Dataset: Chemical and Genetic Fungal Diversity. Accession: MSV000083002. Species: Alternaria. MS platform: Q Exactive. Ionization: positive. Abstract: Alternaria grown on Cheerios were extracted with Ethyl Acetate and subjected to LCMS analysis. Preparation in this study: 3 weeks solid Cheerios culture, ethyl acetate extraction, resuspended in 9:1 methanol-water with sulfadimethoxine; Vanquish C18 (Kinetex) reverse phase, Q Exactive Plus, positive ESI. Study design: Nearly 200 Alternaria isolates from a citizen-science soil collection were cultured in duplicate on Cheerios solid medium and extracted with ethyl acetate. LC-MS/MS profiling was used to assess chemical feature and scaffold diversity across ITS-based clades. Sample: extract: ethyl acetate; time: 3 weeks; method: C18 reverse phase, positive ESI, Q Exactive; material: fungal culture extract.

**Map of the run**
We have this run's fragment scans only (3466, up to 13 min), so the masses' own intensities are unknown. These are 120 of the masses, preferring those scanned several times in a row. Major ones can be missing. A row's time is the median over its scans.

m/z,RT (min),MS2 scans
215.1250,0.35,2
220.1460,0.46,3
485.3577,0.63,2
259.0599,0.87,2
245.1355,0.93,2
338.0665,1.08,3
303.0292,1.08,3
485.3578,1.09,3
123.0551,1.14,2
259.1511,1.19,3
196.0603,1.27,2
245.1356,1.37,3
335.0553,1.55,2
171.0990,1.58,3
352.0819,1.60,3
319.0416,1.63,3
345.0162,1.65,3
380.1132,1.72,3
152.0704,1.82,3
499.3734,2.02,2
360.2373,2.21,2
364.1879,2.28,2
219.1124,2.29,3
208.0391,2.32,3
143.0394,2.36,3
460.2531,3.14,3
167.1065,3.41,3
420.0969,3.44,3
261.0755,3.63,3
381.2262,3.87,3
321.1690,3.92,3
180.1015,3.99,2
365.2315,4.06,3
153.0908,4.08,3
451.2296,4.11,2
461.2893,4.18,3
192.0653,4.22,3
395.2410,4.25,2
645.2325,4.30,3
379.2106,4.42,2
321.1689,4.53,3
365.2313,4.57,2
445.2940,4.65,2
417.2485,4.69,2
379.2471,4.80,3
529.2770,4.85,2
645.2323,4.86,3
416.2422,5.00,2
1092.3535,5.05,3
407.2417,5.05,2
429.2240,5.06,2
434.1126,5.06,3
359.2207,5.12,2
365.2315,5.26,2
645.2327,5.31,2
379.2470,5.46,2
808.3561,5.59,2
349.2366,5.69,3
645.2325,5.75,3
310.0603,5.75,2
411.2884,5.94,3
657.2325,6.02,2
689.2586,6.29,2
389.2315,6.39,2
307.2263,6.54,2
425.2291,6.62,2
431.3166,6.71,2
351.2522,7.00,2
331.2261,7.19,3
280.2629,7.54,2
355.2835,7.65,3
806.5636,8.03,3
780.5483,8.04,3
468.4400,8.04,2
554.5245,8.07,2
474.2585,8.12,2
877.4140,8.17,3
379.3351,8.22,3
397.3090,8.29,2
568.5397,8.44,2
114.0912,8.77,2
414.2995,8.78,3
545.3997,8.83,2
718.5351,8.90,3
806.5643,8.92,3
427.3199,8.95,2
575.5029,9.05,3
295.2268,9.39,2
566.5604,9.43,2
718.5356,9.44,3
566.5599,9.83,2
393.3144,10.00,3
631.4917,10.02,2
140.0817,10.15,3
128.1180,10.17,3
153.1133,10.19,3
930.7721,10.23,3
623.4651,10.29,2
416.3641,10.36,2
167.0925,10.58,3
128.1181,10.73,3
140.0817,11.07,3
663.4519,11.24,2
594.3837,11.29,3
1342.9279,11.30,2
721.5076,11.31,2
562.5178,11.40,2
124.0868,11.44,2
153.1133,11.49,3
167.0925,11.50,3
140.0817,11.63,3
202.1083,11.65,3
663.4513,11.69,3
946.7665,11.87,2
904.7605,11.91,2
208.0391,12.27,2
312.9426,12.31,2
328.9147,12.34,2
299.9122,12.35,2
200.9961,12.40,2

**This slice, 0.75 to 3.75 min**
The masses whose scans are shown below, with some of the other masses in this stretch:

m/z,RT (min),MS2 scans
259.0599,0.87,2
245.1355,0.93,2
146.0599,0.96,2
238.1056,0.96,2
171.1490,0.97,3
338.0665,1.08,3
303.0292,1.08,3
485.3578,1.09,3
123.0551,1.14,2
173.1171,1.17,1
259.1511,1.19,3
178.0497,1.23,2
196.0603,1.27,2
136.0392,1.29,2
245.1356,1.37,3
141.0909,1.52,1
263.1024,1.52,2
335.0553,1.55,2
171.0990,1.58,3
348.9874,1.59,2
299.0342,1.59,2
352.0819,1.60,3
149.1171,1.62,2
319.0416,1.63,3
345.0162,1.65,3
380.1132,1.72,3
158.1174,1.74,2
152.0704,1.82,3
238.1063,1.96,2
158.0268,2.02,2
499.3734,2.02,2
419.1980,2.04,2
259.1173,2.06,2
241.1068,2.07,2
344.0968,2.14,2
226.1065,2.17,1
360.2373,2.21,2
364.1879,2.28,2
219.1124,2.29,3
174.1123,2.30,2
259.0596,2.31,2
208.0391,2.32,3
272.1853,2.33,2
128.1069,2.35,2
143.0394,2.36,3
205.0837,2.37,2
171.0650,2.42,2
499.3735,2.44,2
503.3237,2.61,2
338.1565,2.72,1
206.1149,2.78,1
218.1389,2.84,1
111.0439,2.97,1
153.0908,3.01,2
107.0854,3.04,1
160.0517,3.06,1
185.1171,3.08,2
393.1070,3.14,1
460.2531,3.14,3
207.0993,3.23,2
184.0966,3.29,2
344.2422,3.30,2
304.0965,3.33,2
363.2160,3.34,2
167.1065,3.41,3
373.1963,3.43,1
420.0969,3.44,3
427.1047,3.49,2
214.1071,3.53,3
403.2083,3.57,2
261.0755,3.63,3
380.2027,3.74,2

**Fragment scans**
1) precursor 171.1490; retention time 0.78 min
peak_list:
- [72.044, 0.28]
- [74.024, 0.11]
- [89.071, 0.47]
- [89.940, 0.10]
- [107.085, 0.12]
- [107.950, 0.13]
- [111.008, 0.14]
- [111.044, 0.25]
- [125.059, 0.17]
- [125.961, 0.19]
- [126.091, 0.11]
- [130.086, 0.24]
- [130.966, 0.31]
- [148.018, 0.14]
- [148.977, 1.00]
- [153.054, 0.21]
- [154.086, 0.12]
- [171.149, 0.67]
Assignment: Ion formula probably C9H19N2O+. Much of the strong signal is not assigned to this ion.

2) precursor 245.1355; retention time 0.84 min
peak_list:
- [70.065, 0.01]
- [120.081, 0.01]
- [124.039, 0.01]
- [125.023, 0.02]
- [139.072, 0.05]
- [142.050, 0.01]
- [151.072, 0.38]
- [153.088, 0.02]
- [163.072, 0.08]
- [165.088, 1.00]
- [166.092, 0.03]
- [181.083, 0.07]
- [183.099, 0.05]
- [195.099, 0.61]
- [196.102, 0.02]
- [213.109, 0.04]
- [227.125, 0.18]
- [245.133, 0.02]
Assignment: Likely formula C8H16N6O3 ([M+H]+, ion C8H17N6O3+). (p = 0.70).
Fragment ions:
- 163.072 C6H7N6+
- 165.088 C6H9N6+
- 181.083 C6H9N6O+
- 183.099 C6H11N6O+ (C2H6O2 lost)
- 195.099 C7H11N6O+
- 227.125 C8H15N6O2+ (H2O lost)
- 245.133 C8H17N6O3+ (precursor)

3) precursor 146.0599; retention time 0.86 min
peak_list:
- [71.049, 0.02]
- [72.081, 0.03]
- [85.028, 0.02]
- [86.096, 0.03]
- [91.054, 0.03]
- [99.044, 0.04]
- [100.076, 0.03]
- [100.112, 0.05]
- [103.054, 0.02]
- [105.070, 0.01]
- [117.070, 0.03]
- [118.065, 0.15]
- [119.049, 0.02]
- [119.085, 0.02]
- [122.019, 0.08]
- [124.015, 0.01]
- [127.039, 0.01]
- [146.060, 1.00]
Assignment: Composition C9H8NO+; not identified further.

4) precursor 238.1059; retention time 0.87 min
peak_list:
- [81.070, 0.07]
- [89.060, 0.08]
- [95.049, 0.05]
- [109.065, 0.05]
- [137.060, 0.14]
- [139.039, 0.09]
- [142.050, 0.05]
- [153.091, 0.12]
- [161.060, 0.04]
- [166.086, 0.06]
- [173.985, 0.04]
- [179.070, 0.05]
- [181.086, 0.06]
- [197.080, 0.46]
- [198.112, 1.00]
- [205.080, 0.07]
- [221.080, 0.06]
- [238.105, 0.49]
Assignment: Ion formula probably C12H16NO4+. (p = 0.64).
Fragment ions:
- 81.070 C6H9+
- 89.060 C4H9O2+
- 95.049 C6H7O+
- 109.065 C7H9O+
- 137.060 C8H9O2+
- 139.039 C7H7O3+ (C5H9NO lost)
- 142.050 C6H8NO3+ (C6H8O lost)
- 153.091 C9H13O2+ (C3H3NO2 lost)
- 161.060 C10H9O2+ (C2H7NO2 lost)
- 166.086 C9H12NO2+ (C3H4O2 lost)
- 179.070 C10H11O3+ (C2H5NO lost)
- 181.086 C10H13O3+ (C2H3NO lost)
- 197.080 C10H13O4+ (C2H3N lost)
- 221.080 C12H13O4+ (NH3 lost)
- 238.105 C12H16NO4+ (precursor)

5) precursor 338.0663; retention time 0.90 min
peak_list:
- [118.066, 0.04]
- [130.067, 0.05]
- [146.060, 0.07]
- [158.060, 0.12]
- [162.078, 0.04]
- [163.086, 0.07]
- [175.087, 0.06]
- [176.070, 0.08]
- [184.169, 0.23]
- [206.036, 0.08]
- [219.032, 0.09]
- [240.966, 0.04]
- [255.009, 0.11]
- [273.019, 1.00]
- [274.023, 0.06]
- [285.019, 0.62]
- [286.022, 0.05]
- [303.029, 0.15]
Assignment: Likely formula C12H14Cl2N2O4 ([M+NH4]+, ion C12H18Cl2N3O4+). (p = 0.86). Likely class: Benzene and substituted derivatives.
Fragment ions:
- 146.060 C9H8NO+
- 158.060 C10H8NO+
- 163.086 C9H11N2O+
- 175.087 C10H11N2O+
- 176.070 C10H10NO2+
- 206.036 C11H9ClNO+
- 219.032 C11H8ClN2O+
- 255.009 C11H9Cl2N2O+
- 273.019 C11H11Cl2N2O2+
- 285.019 C12H11Cl2N2O2+ (2 H2O + NH3 lost)
- 303.029 C12H13Cl2N2O3+ (H2O + NH3 lost)
Candidates for C12H14Cl2N2O4 [M+NH4]+, with the chance of each:
- NC(=O)c1ccc(C(O)C(CO)NC(=O)C(Cl)Cl)cc1: 18%
- O=CNc1ccc(C(O)C(CO)NC(=O)C(Cl)Cl)cc1 (in silico): 12%
- not listed: 70%

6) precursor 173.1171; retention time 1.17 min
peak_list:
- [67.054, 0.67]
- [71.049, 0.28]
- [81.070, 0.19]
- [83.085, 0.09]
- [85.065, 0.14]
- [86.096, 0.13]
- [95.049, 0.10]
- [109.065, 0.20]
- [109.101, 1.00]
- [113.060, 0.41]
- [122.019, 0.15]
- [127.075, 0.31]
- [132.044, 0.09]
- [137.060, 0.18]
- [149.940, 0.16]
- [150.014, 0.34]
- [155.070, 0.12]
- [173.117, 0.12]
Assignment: Mass differences fit C2H6O to 127.075, CH2O2 + H2O to 109.101. Small ions: 127.075 C7H11O2+, 113.060 C6H9O2+, 109.101 C8H13+, 85.065 C5H9O+, 83.085 C6H11+, 81.070 C6H9+, 71.049 C4H7O+, 67.054 C5H7+. Formula: undetermined. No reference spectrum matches.

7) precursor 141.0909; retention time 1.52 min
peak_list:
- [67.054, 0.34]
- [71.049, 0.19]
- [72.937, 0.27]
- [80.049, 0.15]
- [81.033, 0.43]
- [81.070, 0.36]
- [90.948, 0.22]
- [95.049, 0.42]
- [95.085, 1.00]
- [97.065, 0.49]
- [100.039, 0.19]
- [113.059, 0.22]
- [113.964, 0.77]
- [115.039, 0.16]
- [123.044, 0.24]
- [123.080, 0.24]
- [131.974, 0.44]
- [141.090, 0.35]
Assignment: Mass differences fit H2O to 123.080, CH2O2 to 95.085, C2H6O to 95.049, C2H4O2 to 81.070. Small ions: 123.080 C8H11O+, 113.059 C6H9O2+, 97.065 C6H9O+, 95.085 C7H11+, 95.049 C6H7O+, 81.070 C6H9+, 81.033 C5H5O+, 80.049 C5H6N+, 71.049 C4H7O+, 67.054 C5H7+. Formula: undetermined. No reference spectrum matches.

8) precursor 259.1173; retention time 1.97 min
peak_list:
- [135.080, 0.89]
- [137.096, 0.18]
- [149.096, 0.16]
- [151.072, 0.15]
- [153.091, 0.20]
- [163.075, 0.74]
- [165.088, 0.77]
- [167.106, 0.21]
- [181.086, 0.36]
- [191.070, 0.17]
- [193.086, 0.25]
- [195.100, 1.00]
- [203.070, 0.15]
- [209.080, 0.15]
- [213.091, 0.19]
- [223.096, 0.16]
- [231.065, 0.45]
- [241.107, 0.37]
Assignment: Likely formula C12H18O6 ([M+H]+, ion C12H19O6+). (p = 0.95).
Fragment ions:
- 135.080 C9H11O+
- 137.096 C9H13O+
- 149.096 C10H13O+
- 153.091 C9H13O2+
- 163.075 C10H11O2+
- 167.106 C10H15O2+ (C2H4O4 lost)
- 181.086 C10H13O3+ (C2H6O3 lost)
- 191.070 C11H11O3+
- 193.086 C11H13O3+
- 209.080 C11H13O4+
- 223.096 C12H15O4+ (2 H2O lost)
- 241.107 C12H17O5+ (H2O lost)

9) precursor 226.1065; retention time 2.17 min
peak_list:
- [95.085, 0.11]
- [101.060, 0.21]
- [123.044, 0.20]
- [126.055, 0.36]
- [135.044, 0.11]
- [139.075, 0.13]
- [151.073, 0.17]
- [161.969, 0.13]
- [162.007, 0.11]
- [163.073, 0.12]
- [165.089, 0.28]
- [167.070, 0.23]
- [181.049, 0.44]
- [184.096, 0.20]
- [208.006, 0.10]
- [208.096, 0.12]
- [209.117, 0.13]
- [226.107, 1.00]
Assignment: Likely formula C11H15NO4 ([M+H]+, ion C11H16NO4+). (p = 0.82).
Fragment ions:
- 95.085 C7H11+
- 101.060 C5H9O2+
- 123.044 C7H7O2+
- 126.055 C6H8NO2+
- 135.044 C8H7O2+ (C3H9NO2 lost)
- 139.075 C8H11O2+ (C3H5NO2 lost)
- 167.070 C9H11O3+ (C2H5NO lost)
- 181.049 C9H9O4+ (C2H7N lost)
- 184.096 C9H14NO3+ (C2H2O lost)
- 208.096 C11H14NO3+ (H2O lost)
- 226.107 C11H16NO4+ (precursor)

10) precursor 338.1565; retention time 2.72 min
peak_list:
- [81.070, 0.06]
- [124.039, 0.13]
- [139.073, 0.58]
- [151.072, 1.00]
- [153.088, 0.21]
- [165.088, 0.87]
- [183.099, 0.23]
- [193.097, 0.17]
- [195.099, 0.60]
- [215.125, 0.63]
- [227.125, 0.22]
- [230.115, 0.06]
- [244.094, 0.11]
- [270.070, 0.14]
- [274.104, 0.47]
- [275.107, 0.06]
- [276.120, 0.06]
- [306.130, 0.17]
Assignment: Ion formula probably C15H25NNaO6+. This scan alone may not settle the call. (p = 0.65).
Fragment ions:
- 81.070 C6H9+
- 124.039 C6H6NO2+
- 139.073 C6H12NaO2+
- 151.072 C7H12NaO2+
- 153.088 C7H14NaO2+
- 165.088 C8H14NaO2+
- 183.099 C8H16NaO3+
- 195.099 C9H16NaO3+
- 215.125 C9H20NaO4+
- 227.125 C10H20NaO4+
- 230.115 C12H17NNaO2+
- 276.120 C13H19NNaO4+ (C2H6O2 lost)
- 306.130 C14H21NNaO5+ (CH4O lost)

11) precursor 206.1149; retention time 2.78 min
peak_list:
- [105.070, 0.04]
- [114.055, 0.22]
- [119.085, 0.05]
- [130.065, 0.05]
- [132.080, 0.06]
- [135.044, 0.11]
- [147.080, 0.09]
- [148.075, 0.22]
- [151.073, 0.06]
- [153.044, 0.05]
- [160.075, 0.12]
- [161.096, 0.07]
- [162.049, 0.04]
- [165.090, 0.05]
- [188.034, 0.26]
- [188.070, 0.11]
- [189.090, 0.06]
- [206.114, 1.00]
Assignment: Composition C10H17NNaO2+; not identified further. Another ion of the same compound would help confirm this.

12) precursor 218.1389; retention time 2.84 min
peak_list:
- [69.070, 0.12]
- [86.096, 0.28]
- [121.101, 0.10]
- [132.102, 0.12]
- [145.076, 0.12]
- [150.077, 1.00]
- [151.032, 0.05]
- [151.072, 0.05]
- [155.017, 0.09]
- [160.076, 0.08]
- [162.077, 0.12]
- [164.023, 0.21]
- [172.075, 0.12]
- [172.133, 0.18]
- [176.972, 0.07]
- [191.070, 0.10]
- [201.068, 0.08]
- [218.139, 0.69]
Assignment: Composition C10H20NO4+; not identified further. This scan alone may not settle the call.

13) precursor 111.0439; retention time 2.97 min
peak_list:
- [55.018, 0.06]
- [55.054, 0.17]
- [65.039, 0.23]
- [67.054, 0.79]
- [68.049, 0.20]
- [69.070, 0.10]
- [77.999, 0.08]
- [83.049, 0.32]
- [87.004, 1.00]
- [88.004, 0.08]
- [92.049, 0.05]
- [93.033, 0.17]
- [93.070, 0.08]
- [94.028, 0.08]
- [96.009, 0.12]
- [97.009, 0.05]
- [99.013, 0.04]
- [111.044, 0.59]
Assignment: Composition C6H7O2+; not identified further. (p = 1.00).
Fragment ions:
- 55.018 C3H3O+ (C3H4O lost)
- 55.054 C4H7+ (C2O2 lost)
- 65.039 C5H5+ (CH2O2 lost)
- 67.054 C5H7+ (CO2 lost)
- 83.049 C5H7O+ (CO lost)
- 93.033 C6H5O+ (H2O lost)
- 111.044 C6H7O2+ (precursor)

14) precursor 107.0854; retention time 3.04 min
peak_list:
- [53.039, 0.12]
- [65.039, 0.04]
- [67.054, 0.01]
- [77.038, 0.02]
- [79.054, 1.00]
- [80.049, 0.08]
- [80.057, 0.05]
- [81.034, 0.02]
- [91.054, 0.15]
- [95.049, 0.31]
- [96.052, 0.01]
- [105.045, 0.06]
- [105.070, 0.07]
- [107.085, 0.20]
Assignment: Ion formula probably C8H11+. (p = 0.82).
Fragment ions:
- 53.039 C4H5+ (C4H6 lost)
- 79.054 C6H7+ (C2H4 lost)
- 91.054 C7H7+ (CH4 lost)
- 107.085 C8H11+ (precursor)

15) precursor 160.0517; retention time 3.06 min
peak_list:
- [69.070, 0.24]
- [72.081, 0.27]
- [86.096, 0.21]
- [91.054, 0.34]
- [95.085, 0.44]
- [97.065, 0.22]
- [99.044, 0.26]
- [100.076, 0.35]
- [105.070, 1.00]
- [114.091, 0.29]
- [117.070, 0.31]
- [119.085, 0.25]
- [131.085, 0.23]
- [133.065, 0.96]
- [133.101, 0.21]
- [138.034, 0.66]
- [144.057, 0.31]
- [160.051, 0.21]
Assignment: Small ions: 100.076 C5H10NO+, 97.065 C6H9O+, 95.085 C7H11+, 91.054 C7H7+, 72.081 C4H10N+, 69.070 C5H9+. Commonly read as 91.054 (benzyl or tropylium), though other structures fit. Formula: undetermined. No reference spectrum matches.

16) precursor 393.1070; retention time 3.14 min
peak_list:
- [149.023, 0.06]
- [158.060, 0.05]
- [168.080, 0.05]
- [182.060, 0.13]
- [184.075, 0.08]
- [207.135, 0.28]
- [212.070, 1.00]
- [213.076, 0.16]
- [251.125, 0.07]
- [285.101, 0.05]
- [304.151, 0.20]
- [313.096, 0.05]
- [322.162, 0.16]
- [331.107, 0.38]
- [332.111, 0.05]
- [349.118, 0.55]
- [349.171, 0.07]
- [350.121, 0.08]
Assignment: Ion formula probably C21H17N2O6+. (p = 0.59).
Fragment ions:
- 149.023 C8H5O3+
- 158.060 C10H8NO+
- 168.080 C12H10N+
- 182.060 C12H8NO+
- 184.075 C12H10NO+
- 212.070 C13H10NO2+
- 285.101 C19H13N2O+
- 313.096 C20H13N2O2+ (CH4O4 lost)
- 331.107 C20H15N2O3+ (CH2O3 lost)
- 349.118 C20H17N2O4+ (CO2 lost)

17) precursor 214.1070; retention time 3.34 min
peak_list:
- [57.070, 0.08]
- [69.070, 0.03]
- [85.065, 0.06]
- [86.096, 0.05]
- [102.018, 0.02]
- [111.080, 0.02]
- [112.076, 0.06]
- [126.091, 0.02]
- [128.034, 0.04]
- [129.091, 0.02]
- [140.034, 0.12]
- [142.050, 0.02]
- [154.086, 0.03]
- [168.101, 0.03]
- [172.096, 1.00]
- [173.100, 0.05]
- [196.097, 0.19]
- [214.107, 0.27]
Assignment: Likely formula C10H15NO4 ([M+H]+, ion C10H16NO4+). (p = 0.70).
Fragment ions:
- 57.070 C4H9+
- 85.065 C5H9O+
- 86.096 C5H12N+
- 112.076 C6H10NO+
- 128.034 C5H6NO3+ (C5H10O lost)
- 140.034 C6H6NO3+ (C4H10O lost)
- 172.096 C8H14NO3+ (C2H2O lost)
- 196.097 C10H14NO3+ (H2O lost)
- 214.107 C10H16NO4+ (precursor)

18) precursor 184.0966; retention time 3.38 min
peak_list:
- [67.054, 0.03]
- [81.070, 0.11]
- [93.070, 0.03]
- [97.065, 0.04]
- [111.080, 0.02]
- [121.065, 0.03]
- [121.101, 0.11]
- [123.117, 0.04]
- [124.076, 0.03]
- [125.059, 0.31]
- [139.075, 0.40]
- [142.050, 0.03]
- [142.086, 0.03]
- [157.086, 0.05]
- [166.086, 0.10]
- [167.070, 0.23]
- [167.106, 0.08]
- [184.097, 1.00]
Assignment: Composition C9H14NO3+; not identified further. (p = 1.00).
Fragment ions:
- 67.054 C5H7+
- 81.070 C6H9+
- 93.070 C7H9+ (C2H5NO3 lost)
- 97.065 C6H9O+ (C3H5NO2 lost)
- 111.080 C7H11O+ (C2H3NO2 lost)
- 121.065 C8H9O+ (CH5NO2 lost)
- 124.076 C7H10NO+ (C2H4O2 lost)
- 125.059 C7H9O2+ (C2H5NO lost)
- 139.075 C8H11O2+ (CH3NO lost)
- 142.050 C6H8NO3+ (C3H6 lost)
- 142.086 C7H12NO2+ (C2H2O lost)
- 157.086 C8H13O3+ (HCN lost)
- 166.086 C9H12NO2+ (H2O lost)
- 167.070 C9H11O3+ (NH3 lost)
- 184.097 C9H14NO3+ (precursor)

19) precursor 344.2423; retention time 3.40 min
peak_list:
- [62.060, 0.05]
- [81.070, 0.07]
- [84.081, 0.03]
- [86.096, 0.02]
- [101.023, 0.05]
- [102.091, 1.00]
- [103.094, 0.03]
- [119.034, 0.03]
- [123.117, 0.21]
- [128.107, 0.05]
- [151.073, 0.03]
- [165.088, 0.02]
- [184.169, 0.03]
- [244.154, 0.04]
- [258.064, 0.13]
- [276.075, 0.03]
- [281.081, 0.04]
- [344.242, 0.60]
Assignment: Likely formula C18H33NO5 ([M+H]+, ion C18H34NO5+). (p = 0.95). Likely class: Fatty Acyls.
Fragment ions:
- 62.060 C2H8NO+
- 81.070 C6H9+
- 101.023 C4H5O3+
- 102.091 C5H12NO+
- 123.117 C9H15+
- 128.107 C7H14NO+
- 344.242 C18H34NO5+ (precursor)
Candidates for C18H33NO5 [M+H]+, with the chance of each:
- CCCOC(=O)CCC(=O)OC1CC(C)(C)N(CCO)C(C)(C)C1 (in silico): 7%
- CC(C)OC(=O)CCC(=O)OC1CC(C)(C)N(CCO)C(C)(C)C1 (in silico): 4%
- not listed: 89%

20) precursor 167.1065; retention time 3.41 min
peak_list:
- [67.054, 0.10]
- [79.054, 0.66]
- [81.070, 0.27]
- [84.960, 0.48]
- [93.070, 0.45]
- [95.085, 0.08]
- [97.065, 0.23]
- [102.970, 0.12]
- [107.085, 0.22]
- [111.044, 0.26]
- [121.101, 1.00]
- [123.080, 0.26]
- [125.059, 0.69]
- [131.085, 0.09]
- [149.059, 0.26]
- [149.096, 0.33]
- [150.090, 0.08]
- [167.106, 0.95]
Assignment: Composition C10H15O2+; not identified further. (p = 1.00).
Fragment ions:
- 67.054 C5H7+
- 79.054 C6H7+ (C4H8O2 lost)
- 81.070 C6H9+ (C4H6O2 lost)
- 93.070 C7H9+ (C3H6O2 lost)
- 95.085 C7H11+ (C3H4O2 lost)
- 97.065 C6H9O+ (C4H6O lost)
- 107.085 C8H11+ (C2H4O2 lost)
- 111.044 C6H7O2+ (C4H8 lost)
- 121.101 C9H13+ (CH2O2 lost)
- 123.080 C8H11O+ (C2H4O lost)
- 125.059 C7H9O2+ (C3H6 lost)
- 131.085 C10H11+ (2 H2O lost)
- 149.096 C10H13O+ (H2O lost)
- 167.106 C10H15O2+ (precursor)

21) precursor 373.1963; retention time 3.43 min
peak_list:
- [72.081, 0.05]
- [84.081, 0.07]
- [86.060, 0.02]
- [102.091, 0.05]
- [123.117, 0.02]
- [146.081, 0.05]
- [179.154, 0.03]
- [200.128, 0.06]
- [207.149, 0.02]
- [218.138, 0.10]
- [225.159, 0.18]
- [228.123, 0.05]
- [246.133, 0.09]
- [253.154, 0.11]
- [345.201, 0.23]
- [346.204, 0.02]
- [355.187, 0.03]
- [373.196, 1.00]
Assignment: Composition C17H29N2O7+; not identified further. (p = 0.93).
Fragment ions:
- 72.081 C4H10N+
- 84.081 C5H10N+
- 86.060 C4H8NO+
- 102.091 C5H12NO+
- 123.117 C9H15+
- 146.081 C6H12NO3+
- 179.154 C11H19N2+
- 200.128 C10H18NO3+
- 207.149 C12H19N2O+
- 218.138 C10H20NO4+
- 225.159 C12H21N2O2+
- 228.123 C11H18NO4+
- 246.133 C11H20NO5+
- 253.154 C13H21N2O3+
- 345.201 C16H29N2O6+ (CO lost)
- 355.187 C17H27N2O6+ (H2O lost)
- 373.196 C17H29N2O7+ (precursor)

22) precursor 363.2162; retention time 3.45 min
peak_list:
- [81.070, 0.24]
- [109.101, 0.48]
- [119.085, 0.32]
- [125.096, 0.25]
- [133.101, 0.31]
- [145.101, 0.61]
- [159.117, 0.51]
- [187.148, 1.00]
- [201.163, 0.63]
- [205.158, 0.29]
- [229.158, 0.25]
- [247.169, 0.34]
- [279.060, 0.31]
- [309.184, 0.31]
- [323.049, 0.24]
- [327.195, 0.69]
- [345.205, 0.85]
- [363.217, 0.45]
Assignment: Composition C21H31O5+; not identified further. (p = 1.00).
Fragment ions:
- 81.070 C6H9+
- 109.101 C8H13+
- 119.085 C9H11+
- 125.096 C8H13O+
- 133.101 C10H13+
- 145.101 C11H13+
- 159.117 C12H15+
- 187.148 C14H19+
- 201.163 C15H21+
- 205.158 C14H21O+
- 229.158 C16H21O+
- 247.169 C16H23O2+
- 309.184 C21H25O2+ (3 H2O lost)
- 327.195 C21H27O3+ (2 H2O lost)
- 345.205 C21H29O4+ (H2O lost)
- 363.217 C21H31O5+ (precursor)

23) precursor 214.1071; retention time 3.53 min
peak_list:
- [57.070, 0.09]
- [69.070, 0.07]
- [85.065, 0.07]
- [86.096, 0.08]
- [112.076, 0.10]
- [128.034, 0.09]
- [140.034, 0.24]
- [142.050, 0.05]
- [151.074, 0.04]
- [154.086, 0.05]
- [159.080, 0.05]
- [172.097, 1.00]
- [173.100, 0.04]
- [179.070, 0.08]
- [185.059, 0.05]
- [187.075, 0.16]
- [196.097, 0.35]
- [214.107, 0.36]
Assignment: Likely formula C10H15NO4 ([M+H]+, ion C10H16NO4+). (p = 0.93).
Fragment ions:
- 57.070 C4H9+
- 69.070 C5H9+
- 85.065 C5H9O+
- 86.096 C5H12N+
- 112.076 C6H10NO+
- 128.034 C5H6NO3+ (C5H10O lost)
- 140.034 C6H6NO3+ (C4H10O lost)
- 142.050 C6H8NO3+ (C4H8O lost)
- 151.074 C9H11O2+ (CH5NO2 lost)
- 154.086 C8H12NO2+ (C2H4O2 lost)
- 172.097 C8H14NO3+ (C2H2O lost)
- 179.070 C10H11O3+ (H2O + NH3 lost)
- 196.097 C10H14NO3+ (H2O lost)
- 214.107 C10H16NO4+ (precursor)

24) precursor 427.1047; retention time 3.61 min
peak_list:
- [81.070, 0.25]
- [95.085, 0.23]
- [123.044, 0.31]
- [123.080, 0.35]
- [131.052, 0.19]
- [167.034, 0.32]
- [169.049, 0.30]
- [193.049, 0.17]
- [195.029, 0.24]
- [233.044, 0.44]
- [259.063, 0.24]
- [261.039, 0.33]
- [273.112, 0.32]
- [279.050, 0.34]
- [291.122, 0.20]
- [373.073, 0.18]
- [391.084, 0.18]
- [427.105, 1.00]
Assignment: Composition C19H23O9S+; not identified further. (p = 0.99).
Fragment ions:
- 81.070 C6H9+
- 95.085 C7H11+
- 123.044 C7H7O2+
- 123.080 C8H11O+
- 131.052 C6H11OS+
- 167.034 C8H7O4+
- 169.049 C8H9O4+
- 193.049 C10H9O4+
- 195.029 C9H7O5+
- 233.044 C12H9O5+
- 259.063 C11H15O5S+
- 261.039 C13H9O6+
- 273.112 C16H17O4+
- 279.050 C13H11O7+
- 291.122 C16H19O5+
- 373.073 C19H17O6S+ (3 H2O lost)
- 391.084 C19H19O7S+ (2 H2O lost)
- 427.105 C19H23O9S+ (precursor)

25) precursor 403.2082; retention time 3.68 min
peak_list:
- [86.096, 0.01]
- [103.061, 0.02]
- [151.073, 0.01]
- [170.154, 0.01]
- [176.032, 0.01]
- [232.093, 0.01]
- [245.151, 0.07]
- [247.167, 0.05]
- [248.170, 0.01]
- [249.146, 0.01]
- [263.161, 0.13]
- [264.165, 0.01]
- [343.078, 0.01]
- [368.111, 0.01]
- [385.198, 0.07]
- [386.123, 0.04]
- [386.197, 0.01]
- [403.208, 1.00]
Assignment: Likely formula C21H32O6 ([M+Na]+, ion C21H32NaO6+). (p = 0.92).
Fragment ions:
- 151.073 C7H12NaO2+
- 245.151 C14H22NaO2+
- 247.167 C14H24NaO2+
- 249.146 C13H22NaO3+
- 263.161 C14H24NaO3+
- 385.198 C21H30NaO5+ (H2O lost)
- 403.208 C21H32NaO6+ (precursor)

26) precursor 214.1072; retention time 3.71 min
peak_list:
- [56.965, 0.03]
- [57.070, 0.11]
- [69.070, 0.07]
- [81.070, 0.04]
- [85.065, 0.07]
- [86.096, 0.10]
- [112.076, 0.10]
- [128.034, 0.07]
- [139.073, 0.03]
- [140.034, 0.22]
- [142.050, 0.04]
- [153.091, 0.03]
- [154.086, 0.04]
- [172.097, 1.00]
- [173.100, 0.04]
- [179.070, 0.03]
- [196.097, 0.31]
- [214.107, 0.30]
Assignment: Likely formula C10H15NO4 ([M+H]+, ion C10H16NO4+). (p = 0.95).
Fragment ions:
- 57.070 C4H9+
- 69.070 C5H9+
- 85.065 C5H9O+
- 86.096 C5H12N+
- 112.076 C6H10NO+
- 128.034 C5H6NO3+ (C5H10O lost)
- 140.034 C6H6NO3+ (C4H10O lost)
- 154.086 C8H12NO2+ (C2H4O2 lost)
- 172.097 C8H14NO3+ (C2H2O lost)
- 196.097 C10H14NO3+ (H2O lost)
- 214.107 C10H16NO4+ (precursor)

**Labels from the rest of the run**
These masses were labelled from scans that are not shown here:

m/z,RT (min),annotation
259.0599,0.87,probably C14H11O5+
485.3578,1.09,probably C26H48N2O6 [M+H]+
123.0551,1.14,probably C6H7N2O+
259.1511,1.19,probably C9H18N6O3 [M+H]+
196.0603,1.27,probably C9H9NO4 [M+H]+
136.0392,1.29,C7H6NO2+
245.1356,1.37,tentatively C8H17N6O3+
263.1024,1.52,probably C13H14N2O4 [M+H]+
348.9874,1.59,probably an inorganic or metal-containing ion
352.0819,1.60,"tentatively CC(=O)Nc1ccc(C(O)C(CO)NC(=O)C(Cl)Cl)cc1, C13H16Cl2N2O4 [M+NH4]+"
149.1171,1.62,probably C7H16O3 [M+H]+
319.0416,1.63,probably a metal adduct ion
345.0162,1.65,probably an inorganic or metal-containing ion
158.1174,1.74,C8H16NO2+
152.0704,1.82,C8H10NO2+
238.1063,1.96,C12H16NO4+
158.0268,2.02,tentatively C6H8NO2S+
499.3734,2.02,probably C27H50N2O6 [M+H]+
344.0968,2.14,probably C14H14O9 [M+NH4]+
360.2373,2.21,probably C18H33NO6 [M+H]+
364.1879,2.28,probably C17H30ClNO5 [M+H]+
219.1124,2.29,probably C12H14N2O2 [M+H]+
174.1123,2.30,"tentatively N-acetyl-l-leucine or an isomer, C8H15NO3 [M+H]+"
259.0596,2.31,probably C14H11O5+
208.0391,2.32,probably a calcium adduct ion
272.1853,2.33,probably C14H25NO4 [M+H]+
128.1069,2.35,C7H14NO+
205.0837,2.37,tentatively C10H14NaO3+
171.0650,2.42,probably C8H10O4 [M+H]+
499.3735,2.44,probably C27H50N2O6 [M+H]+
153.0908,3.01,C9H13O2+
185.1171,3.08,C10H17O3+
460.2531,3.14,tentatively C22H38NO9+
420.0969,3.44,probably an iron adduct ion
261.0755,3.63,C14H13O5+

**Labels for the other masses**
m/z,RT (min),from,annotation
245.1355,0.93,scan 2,probably C8H16N6O3 [M+H]+
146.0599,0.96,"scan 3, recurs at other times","probably C9H8NO+ (perhaps background, or a peak's tail)"
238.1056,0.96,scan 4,tentatively C12H16NO4+
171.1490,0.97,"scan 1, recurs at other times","tentatively C9H19N2O+ (the spectrum may be mixed) (perhaps background, or a peak's tail)"
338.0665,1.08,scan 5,probably C12H14Cl2N2O4 [M+NH4]+
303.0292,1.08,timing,probably [M+H-H2O]+ of the molecule that gives 338.0665 (C12H14Cl2N2O4)
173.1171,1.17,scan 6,unassigned
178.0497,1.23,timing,probably [M+H-H2O]+ of the molecule that gives 196.0603 (C9H9NO4)
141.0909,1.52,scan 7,unassigned
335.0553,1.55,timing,probably [M+H]+ of the molecule that gives 352.0819 (tentatively CC(=O)Nc1ccc(C(O)C(CO)NC(=O)C(Cl)Cl)cc1)
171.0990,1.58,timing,probably [M+Na]+ of the molecule that gives 149.1171 (C7H16O3)
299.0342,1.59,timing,probably [M+H-2H2O]+ of the molecule that gives 352.0819 (tentatively CC(=O)Nc1ccc(C(O)C(CO)NC(=O)C(Cl)Cl)cc1)
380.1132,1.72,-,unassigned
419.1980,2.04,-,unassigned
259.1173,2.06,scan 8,probably C12H18O6 [M+H]+
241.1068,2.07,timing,probably [M+H-H2O]+ of the molecule that gives 259.1173 (C12H18O6)
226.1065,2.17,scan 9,probably C11H15NO4 [M+H]+
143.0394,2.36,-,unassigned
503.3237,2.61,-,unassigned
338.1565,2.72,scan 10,tentatively C15H25NNaO6+
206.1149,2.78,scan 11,probably C10H17NNaO2+
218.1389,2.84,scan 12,probably C10H20NO4+
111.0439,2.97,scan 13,C6H7O2+
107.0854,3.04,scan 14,tentatively C8H11+
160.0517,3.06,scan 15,unassigned
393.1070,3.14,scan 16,tentatively C21H17N2O6+
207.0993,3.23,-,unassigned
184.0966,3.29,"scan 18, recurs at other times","C9H14NO3+ (perhaps background, or a peak's tail)"
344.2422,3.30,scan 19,probably C18H33NO5 [M+H]+
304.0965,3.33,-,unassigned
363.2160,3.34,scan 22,C21H31O5+
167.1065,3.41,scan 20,C10H15O2+
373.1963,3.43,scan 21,C17H29N2O7+
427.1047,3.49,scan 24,C19H23O9S+
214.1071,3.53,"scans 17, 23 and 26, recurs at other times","probably C10H15NO4 [M+H]+ (perhaps background, or a peak's tail)"
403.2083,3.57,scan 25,probably C21H32O6 [M+Na]+
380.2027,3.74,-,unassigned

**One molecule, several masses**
- At 1.08 min, 2 masses probably come from one molecule, C12H14Cl2N2O4: 338.0665 [M+NH4]+ and 303.0292 [M+H-H2O]+.
- At 1.27 min, 2 masses probably come from one molecule, C9H9NO4: 196.0603 [M+H]+ and 178.0497 [M+H-H2O]+.
- At 1.60 min, 3 masses probably come from one molecule, tentatively CC(=O)Nc1ccc(C(O)C(CO)NC(=O)C(Cl)Cl)cc1 (C13H16Cl2N2O4): 352.0819 [M+NH4]+, 335.0553 [M+H]+ and 299.0342 [M+H-2H2O]+.
- At 1.62 min, 2 masses probably come from one molecule, C7H16O3: 149.1171 [M+H]+ and 171.0990 [M+Na]+.
- At 2.06 min, 2 masses probably come from one molecule, C12H18O6: 259.1173 [M+H]+ and 241.1068 [M+H-H2O]+.